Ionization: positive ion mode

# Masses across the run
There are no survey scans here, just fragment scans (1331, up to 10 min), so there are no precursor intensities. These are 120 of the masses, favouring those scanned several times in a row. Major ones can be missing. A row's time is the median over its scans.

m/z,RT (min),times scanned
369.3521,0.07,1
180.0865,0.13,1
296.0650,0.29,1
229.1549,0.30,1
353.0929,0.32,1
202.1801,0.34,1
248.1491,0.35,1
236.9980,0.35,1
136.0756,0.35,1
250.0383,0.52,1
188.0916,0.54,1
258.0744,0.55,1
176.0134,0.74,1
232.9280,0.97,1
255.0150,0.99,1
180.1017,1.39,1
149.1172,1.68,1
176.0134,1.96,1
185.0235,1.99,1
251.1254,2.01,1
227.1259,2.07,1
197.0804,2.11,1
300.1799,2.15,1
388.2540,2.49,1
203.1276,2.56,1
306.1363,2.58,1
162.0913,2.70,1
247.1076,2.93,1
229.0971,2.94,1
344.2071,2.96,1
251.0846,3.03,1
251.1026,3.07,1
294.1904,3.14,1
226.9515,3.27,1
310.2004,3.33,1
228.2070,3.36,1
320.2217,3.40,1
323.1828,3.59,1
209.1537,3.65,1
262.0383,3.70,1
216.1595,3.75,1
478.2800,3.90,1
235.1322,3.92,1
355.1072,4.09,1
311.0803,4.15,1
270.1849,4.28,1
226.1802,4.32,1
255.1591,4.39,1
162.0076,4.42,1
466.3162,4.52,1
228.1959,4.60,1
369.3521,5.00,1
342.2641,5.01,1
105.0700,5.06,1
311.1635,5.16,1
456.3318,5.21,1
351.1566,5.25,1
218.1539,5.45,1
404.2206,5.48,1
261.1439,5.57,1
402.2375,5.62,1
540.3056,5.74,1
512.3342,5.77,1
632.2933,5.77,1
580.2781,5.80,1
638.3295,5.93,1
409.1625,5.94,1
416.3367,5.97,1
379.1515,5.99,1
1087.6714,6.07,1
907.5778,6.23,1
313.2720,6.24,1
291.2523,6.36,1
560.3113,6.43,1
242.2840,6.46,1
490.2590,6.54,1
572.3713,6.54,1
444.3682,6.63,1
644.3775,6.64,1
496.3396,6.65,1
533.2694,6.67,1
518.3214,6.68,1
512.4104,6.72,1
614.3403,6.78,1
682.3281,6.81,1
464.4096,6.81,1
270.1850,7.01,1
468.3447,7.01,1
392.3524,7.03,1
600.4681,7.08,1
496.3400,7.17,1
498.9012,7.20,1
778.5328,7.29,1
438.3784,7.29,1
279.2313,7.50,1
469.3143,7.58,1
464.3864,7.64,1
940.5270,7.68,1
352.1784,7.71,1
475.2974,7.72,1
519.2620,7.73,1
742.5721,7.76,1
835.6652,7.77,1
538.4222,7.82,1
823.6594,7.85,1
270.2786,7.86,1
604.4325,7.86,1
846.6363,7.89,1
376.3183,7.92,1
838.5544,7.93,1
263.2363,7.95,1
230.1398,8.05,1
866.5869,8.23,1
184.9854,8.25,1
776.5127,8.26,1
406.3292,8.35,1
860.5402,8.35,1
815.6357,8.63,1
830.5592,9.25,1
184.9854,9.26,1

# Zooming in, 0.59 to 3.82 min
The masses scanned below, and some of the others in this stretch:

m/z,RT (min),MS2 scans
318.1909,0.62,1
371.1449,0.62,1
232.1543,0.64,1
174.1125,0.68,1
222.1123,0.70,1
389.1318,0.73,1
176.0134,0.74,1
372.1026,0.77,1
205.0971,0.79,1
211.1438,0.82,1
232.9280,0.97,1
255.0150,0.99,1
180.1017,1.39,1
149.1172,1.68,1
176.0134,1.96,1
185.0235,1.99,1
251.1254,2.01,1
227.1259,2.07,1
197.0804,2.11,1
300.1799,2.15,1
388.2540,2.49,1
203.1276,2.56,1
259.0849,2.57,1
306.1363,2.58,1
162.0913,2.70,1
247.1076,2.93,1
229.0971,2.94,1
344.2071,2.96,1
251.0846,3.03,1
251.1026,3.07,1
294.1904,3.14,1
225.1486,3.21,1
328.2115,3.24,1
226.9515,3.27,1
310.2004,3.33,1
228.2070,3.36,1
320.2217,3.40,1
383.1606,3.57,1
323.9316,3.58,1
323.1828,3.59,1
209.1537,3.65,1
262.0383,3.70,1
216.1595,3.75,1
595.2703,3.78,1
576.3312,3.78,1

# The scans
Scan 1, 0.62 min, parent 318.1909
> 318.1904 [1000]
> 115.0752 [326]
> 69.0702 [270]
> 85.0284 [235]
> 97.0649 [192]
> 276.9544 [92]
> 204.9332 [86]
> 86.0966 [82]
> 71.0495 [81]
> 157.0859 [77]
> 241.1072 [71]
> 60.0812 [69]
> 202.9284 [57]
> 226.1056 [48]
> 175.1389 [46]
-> Lipid: CAR 8:1;O2 (C15H27NO6, [M+H]+).
Assigned peaks: m/z 60.0812 C3H10N+; m/z 69.0702 C5H9+; m/z 71.0495 C4H7O+; m/z 85.0284 C4H5O2+; m/z 86.0966 C5H12N+; m/z 97.0649 C6H9O+; m/z 115.0752 C6H11O2+; m/z 157.0859 C8H13O3+; m/z 241.1072 C12H17O5+; m/z 318.1904 C15H28NO6+ (precursor)

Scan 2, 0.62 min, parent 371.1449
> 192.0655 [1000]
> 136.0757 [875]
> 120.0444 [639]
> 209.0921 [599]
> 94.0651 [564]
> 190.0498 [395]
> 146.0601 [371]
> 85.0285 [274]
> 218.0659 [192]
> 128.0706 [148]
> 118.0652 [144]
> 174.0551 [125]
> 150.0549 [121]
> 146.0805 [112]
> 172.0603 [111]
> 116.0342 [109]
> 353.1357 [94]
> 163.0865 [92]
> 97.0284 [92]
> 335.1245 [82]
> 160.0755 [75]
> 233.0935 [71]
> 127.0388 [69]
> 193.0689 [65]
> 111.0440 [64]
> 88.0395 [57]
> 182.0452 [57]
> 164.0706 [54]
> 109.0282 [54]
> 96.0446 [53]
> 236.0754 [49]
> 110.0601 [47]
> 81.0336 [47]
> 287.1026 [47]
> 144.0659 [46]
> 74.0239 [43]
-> Ion C16H23N2O8+, likely [M+H]+ of C16H22N2O8; structure open. Confidence 0.99.
Possible structures for C16H22N2O8 [M+H]+ (probability): NC(CC(=O)c1ccccc1NC1OC(CO)C(O)C(O)C1O)C(=O)O: 19%; Nc1ccccc1C(=O)CC(NC1OC(CO)C(O)C(O)C1O)C(=O)O (in silico): 9%; Nc1ccccc1C(=O)CC(NCC(=O)C(O)C(O)C(O)CO)C(=O)O (in silico): 3%; none of these: 69%
Assigned peaks: m/z 74.0239 C2H4NO2+; m/z 81.0336 C5H5O+; m/z 85.0285 C4H5O2+; m/z 88.0395 C3H6NO2+; m/z 94.0651 C6H8N+; m/z 96.0446 C5H6NO+; m/z 97.0284 C5H5O2+; m/z 109.0282 C6H5O2+; m/z 110.0601 C6H8NO+; m/z 111.0440 C6H7O2+; m/z 116.0342 C4H6NO3+; m/z 118.0652 C8H8N+; m/z 120.0444 C7H6NO+; m/z 127.0388 C6H7O3+; m/z 128.0706 C6H10NO2+; m/z 136.0757 C8H10NO+; m/z 144.0659 C6H10NO3+; m/z 146.0601 C9H8NO+; m/z 146.0805 C6H12NO3+; m/z 150.0549 C8H8NO2+; m/z 160.0755 C10H10NO+; m/z 163.0865 C9H11N2O+; m/z 164.0706 C9H10NO2+; m/z 172.0603 C7H10NO4+; m/z 174.0551 C10H8NO2+; m/z 182.0452 C8H8NO4+; m/z 190.0498 C10H8NO3+; m/z 192.0655 C10H10NO3+; m/z 209.0921 C10H13N2O3+; m/z 218.0659 C8H12NO6+; m/z 287.1026 C15H15N2O4+; m/z 335.1245 C16H19N2O6+; m/z 353.1357 C16H21N2O7+

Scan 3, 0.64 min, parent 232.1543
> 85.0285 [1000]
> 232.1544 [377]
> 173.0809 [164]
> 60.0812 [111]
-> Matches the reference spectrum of CAR 4:0: C11H22NO4, ion [M]+.
Assigned peaks: m/z 60.0812 C3H10N+; m/z 85.0285 C4H5O2+; m/z 173.0809 C8H13O4+; m/z 232.1544 C11H22NO4+ (precursor)

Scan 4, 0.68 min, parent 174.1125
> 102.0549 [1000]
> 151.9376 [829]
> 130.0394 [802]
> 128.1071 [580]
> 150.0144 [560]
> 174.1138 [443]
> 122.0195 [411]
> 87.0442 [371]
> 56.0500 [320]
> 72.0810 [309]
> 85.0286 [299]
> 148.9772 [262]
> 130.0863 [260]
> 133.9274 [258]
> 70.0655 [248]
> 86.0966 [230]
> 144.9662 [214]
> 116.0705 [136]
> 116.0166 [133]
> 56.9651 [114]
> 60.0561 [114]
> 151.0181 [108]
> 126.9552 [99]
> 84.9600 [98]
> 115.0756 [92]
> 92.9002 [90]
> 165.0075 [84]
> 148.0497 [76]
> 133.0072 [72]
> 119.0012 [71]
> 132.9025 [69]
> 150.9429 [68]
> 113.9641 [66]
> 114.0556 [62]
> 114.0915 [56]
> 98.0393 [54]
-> Ion formula C8H16NO3+; adduct and structure open. Confidence 0.99. Class: Carboxylic acids and derivatives.
Assigned peaks: m/z 56.0500 C3H6N+; m/z 70.0655 C4H8N+; m/z 72.0810 C4H10N+; m/z 85.0286 C4H5O2+; m/z 86.0966 C5H12N+; m/z 87.0442 C4H7O2+; m/z 102.0549 C4H8NO2+; m/z 114.0556 C5H8NO2+; m/z 114.0915 C6H12NO+; m/z 115.0756 C6H11O2+; m/z 116.0705 C5H10NO2+; m/z 128.1071 C7H14NO+; m/z 130.0863 C6H12NO2+; m/z 174.1138 C8H16NO3+ (precursor)

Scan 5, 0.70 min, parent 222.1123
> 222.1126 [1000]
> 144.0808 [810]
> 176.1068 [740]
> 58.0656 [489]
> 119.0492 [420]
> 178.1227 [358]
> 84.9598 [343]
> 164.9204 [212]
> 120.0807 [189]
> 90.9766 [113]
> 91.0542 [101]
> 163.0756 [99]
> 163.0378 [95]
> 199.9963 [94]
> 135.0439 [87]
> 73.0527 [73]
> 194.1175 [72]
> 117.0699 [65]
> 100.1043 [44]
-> Ion formula C12H16NO3+; adduct and structure open. Confidence 0.99.
Assigned peaks: m/z 58.0656 C3H8N+; m/z 91.0542 C7H7+; m/z 117.0699 C9H9+; m/z 119.0492 C8H7O+; m/z 120.0807 C8H10N+; m/z 135.0439 C8H7O2+; m/z 144.0808 C10H10N+; m/z 163.0756 C10H11O2+; m/z 176.1068 C11H14NO+; m/z 178.1227 C11H16NO+; m/z 194.1175 C11H16NO2+; m/z 222.1126 C12H16NO3+ (precursor)

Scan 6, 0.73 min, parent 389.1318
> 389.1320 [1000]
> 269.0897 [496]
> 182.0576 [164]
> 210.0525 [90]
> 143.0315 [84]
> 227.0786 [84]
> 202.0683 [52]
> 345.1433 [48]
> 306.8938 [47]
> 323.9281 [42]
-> Ion C17H22N2NaO7+, likely [M+Na]+ of C17H22N2O7; structure open. Confidence 0.96.
Possible structures for C17H22N2O7 [M+Na]+ (probability): O=CC(NC(Cc1c[nH]c2ccccc12)C(=O)O)C(O)C(O)C(O)CO (in silico): 20%; O=C(O)C(Cc1c[nH]c2ccccc12)NCC(=O)C(O)C(O)C(O)CO: 7%; none of these: 73%
Assigned peaks: m/z 143.0315 C4H8NaO4+; m/z 182.0576 C10H9NNaO+; m/z 202.0683 C6H13NNaO5+; m/z 210.0525 C11H9NNaO2+; m/z 227.0786 C11H12N2NaO2+; m/z 269.0897 C13H14N2NaO3+; m/z 345.1433 C16H22N2NaO5+; m/z 389.1320 C17H22N2NaO7+ (precursor)

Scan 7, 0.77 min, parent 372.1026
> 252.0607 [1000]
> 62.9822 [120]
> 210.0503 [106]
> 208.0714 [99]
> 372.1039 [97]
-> Losses from the precursor: C6H10O5 to 210.0503. Candidate ion formulas, none certain: C18H18N3O4S+, score 0.09; C14H18N3O9+, score 0.08.

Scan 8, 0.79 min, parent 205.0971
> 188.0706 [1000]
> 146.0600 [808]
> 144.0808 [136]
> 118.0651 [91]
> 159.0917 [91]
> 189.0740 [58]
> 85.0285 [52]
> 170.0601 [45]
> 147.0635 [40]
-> Neutral formula C11H12N2O2 ([M+H]+); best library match Tryptophan, SMILES c1[nH]c2ccccc2c1CC(N)C(=O)O. Ambiguous: O=C(O)CNCc1c[nH]c2ccccc12 fits too.
Assigned peaks: m/z 118.0651 C8H8N+; m/z 144.0808 C10H10N+; m/z 146.0600 C9H8NO+; m/z 159.0917 C10H11N2+; m/z 170.0601 C11H8NO+; m/z 188.0706 C11H10NO2+

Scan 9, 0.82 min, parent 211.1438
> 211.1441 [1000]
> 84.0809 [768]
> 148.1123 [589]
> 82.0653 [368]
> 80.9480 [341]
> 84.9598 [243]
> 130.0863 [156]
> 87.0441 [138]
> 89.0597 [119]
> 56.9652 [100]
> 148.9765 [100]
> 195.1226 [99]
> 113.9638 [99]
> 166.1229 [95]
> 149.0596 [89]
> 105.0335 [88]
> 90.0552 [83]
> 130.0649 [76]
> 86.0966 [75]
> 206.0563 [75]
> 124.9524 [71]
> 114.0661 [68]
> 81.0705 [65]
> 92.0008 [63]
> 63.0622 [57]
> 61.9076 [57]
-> Ion formula C11H19N2O2+; adduct and structure open. Confidence 0.95.
Assigned peaks: m/z 81.0705 C6H9+; m/z 82.0653 C5H8N+; m/z 84.0809 C5H10N+; m/z 86.0966 C5H12N+; m/z 87.0441 C4H7O2+; m/z 90.0552 C3H8NO2+; m/z 105.0335 C7H5O+; m/z 130.0649 C9H8N+; m/z 130.0863 C6H12NO2+; m/z 148.1123 C10H14N+; m/z 166.1229 C10H16NO+; m/z 211.1441 C11H19N2O2+ (precursor)

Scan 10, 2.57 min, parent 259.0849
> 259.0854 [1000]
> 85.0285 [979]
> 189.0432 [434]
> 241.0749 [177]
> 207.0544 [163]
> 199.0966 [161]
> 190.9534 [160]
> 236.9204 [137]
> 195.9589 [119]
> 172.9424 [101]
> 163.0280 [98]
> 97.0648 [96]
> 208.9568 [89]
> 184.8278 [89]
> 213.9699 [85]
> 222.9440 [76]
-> Losses from the precursor: H2O to 241.0749. Fragments with one fitting formula: 97.0648 C6H9O+, 85.0285 C4H5O2+.

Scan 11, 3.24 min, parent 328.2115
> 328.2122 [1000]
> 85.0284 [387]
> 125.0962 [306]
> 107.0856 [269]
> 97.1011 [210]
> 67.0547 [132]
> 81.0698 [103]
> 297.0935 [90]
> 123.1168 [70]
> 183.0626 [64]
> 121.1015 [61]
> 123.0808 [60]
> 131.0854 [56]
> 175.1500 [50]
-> Tentative composition C17H30NO5+. Confidence 0.76.
Assigned peaks: m/z 67.0547 C5H7+; m/z 81.0698 C6H9+; m/z 85.0284 C4H5O2+; m/z 97.1011 C7H13+; m/z 107.0856 C8H11+; m/z 121.1015 C9H13+; m/z 123.0808 C8H11O+; m/z 123.1168 C9H15+; m/z 125.0962 C8H13O+; m/z 131.0854 C10H11+; m/z 328.2122 C17H30NO5+ (precursor)

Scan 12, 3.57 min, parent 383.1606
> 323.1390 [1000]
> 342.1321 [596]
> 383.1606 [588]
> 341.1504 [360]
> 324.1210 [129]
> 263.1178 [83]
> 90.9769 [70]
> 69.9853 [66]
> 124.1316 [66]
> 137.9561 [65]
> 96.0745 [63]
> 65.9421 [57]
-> Tentative composition C21H23N2O5+. Confidence 0.73.
Assigned peaks: m/z 263.1178 C17H15N2O+; m/z 323.1390 C19H19N2O3+; m/z 341.1504 C19H21N2O4+; m/z 342.1321 C19H20NO5+; m/z 383.1606 C21H23N2O5+ (precursor)

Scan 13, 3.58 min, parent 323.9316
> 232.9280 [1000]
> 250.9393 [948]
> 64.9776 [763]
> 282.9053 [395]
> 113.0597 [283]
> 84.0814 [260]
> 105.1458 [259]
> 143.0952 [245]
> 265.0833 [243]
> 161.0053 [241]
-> Fragments with one fitting formula: 113.0597 C6H9O2+, 84.0814 C5H10N+.

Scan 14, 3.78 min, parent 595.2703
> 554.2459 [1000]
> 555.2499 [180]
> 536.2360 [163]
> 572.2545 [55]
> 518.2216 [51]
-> Tentative composition C26H47N2O9S2+. Another ion of the same compound would help confirm this. Confidence 0.68.
Assigned peaks: m/z 536.2360 C24H42NO8S2+; m/z 554.2459 C24H44NO9S2+

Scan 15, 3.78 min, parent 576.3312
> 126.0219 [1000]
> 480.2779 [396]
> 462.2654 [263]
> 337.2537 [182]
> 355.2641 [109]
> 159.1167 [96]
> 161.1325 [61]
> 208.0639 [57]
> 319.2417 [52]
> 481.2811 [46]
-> Fragments with one fitting formula: 161.1325 C12H17+, 159.1167 C12H15+.

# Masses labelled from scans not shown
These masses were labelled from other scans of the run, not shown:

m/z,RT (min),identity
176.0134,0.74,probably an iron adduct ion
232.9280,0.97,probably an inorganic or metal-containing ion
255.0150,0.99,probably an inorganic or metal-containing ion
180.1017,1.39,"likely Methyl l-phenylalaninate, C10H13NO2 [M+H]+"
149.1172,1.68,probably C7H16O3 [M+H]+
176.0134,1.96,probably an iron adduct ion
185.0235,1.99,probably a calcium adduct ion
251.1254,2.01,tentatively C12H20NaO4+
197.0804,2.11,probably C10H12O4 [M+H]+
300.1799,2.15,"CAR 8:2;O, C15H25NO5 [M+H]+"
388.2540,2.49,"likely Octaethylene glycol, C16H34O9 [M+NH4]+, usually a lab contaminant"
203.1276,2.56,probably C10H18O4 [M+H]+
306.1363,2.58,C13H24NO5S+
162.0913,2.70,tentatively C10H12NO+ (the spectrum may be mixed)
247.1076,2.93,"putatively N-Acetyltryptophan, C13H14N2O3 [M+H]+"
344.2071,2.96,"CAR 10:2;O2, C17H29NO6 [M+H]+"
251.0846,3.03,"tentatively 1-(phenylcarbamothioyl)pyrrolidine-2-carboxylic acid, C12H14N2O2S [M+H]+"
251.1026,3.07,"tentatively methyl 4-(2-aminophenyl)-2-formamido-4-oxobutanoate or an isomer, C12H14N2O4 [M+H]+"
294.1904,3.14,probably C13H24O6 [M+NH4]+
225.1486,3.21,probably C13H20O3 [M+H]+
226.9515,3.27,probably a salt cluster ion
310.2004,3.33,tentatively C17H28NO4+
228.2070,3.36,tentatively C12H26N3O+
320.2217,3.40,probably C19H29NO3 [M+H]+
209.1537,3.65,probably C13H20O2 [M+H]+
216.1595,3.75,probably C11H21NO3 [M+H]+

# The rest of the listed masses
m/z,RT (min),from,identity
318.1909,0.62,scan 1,"CAR 8:1;O2, C15H27NO6 [M+H]+"
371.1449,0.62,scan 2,probably C16H22N2O8 [M+H]+
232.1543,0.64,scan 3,"putatively CAR 4:0, C11H22NO4 [M]+"
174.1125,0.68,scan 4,C8H16NO3+
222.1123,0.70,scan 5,C12H16NO3+
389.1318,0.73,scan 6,probably C17H22N2O7 [M+Na]+
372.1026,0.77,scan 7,unknown
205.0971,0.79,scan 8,"putatively Tryptophan or an isomer, C11H12N2O2 [M+H]+"
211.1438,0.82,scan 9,C11H19N2O2+
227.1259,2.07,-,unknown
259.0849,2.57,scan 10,unknown
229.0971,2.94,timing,probably [M+H-H2O]+ of the molecule that gives 247.1076 (putatively N-Acetyltryptophan)
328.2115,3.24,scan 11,tentatively C17H30NO5+
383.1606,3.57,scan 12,tentatively C21H23N2O5+
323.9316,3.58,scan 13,unknown
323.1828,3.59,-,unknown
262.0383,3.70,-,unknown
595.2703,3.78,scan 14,tentatively C26H47N2O9S2+
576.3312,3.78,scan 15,unknown

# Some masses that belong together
- At 2.93 min, 2 masses probably come from one molecule, putatively N-Acetyltryptophan (C13H14N2O3): 247.1076 [M+H]+ and 229.0971 [M+H-H2O]+.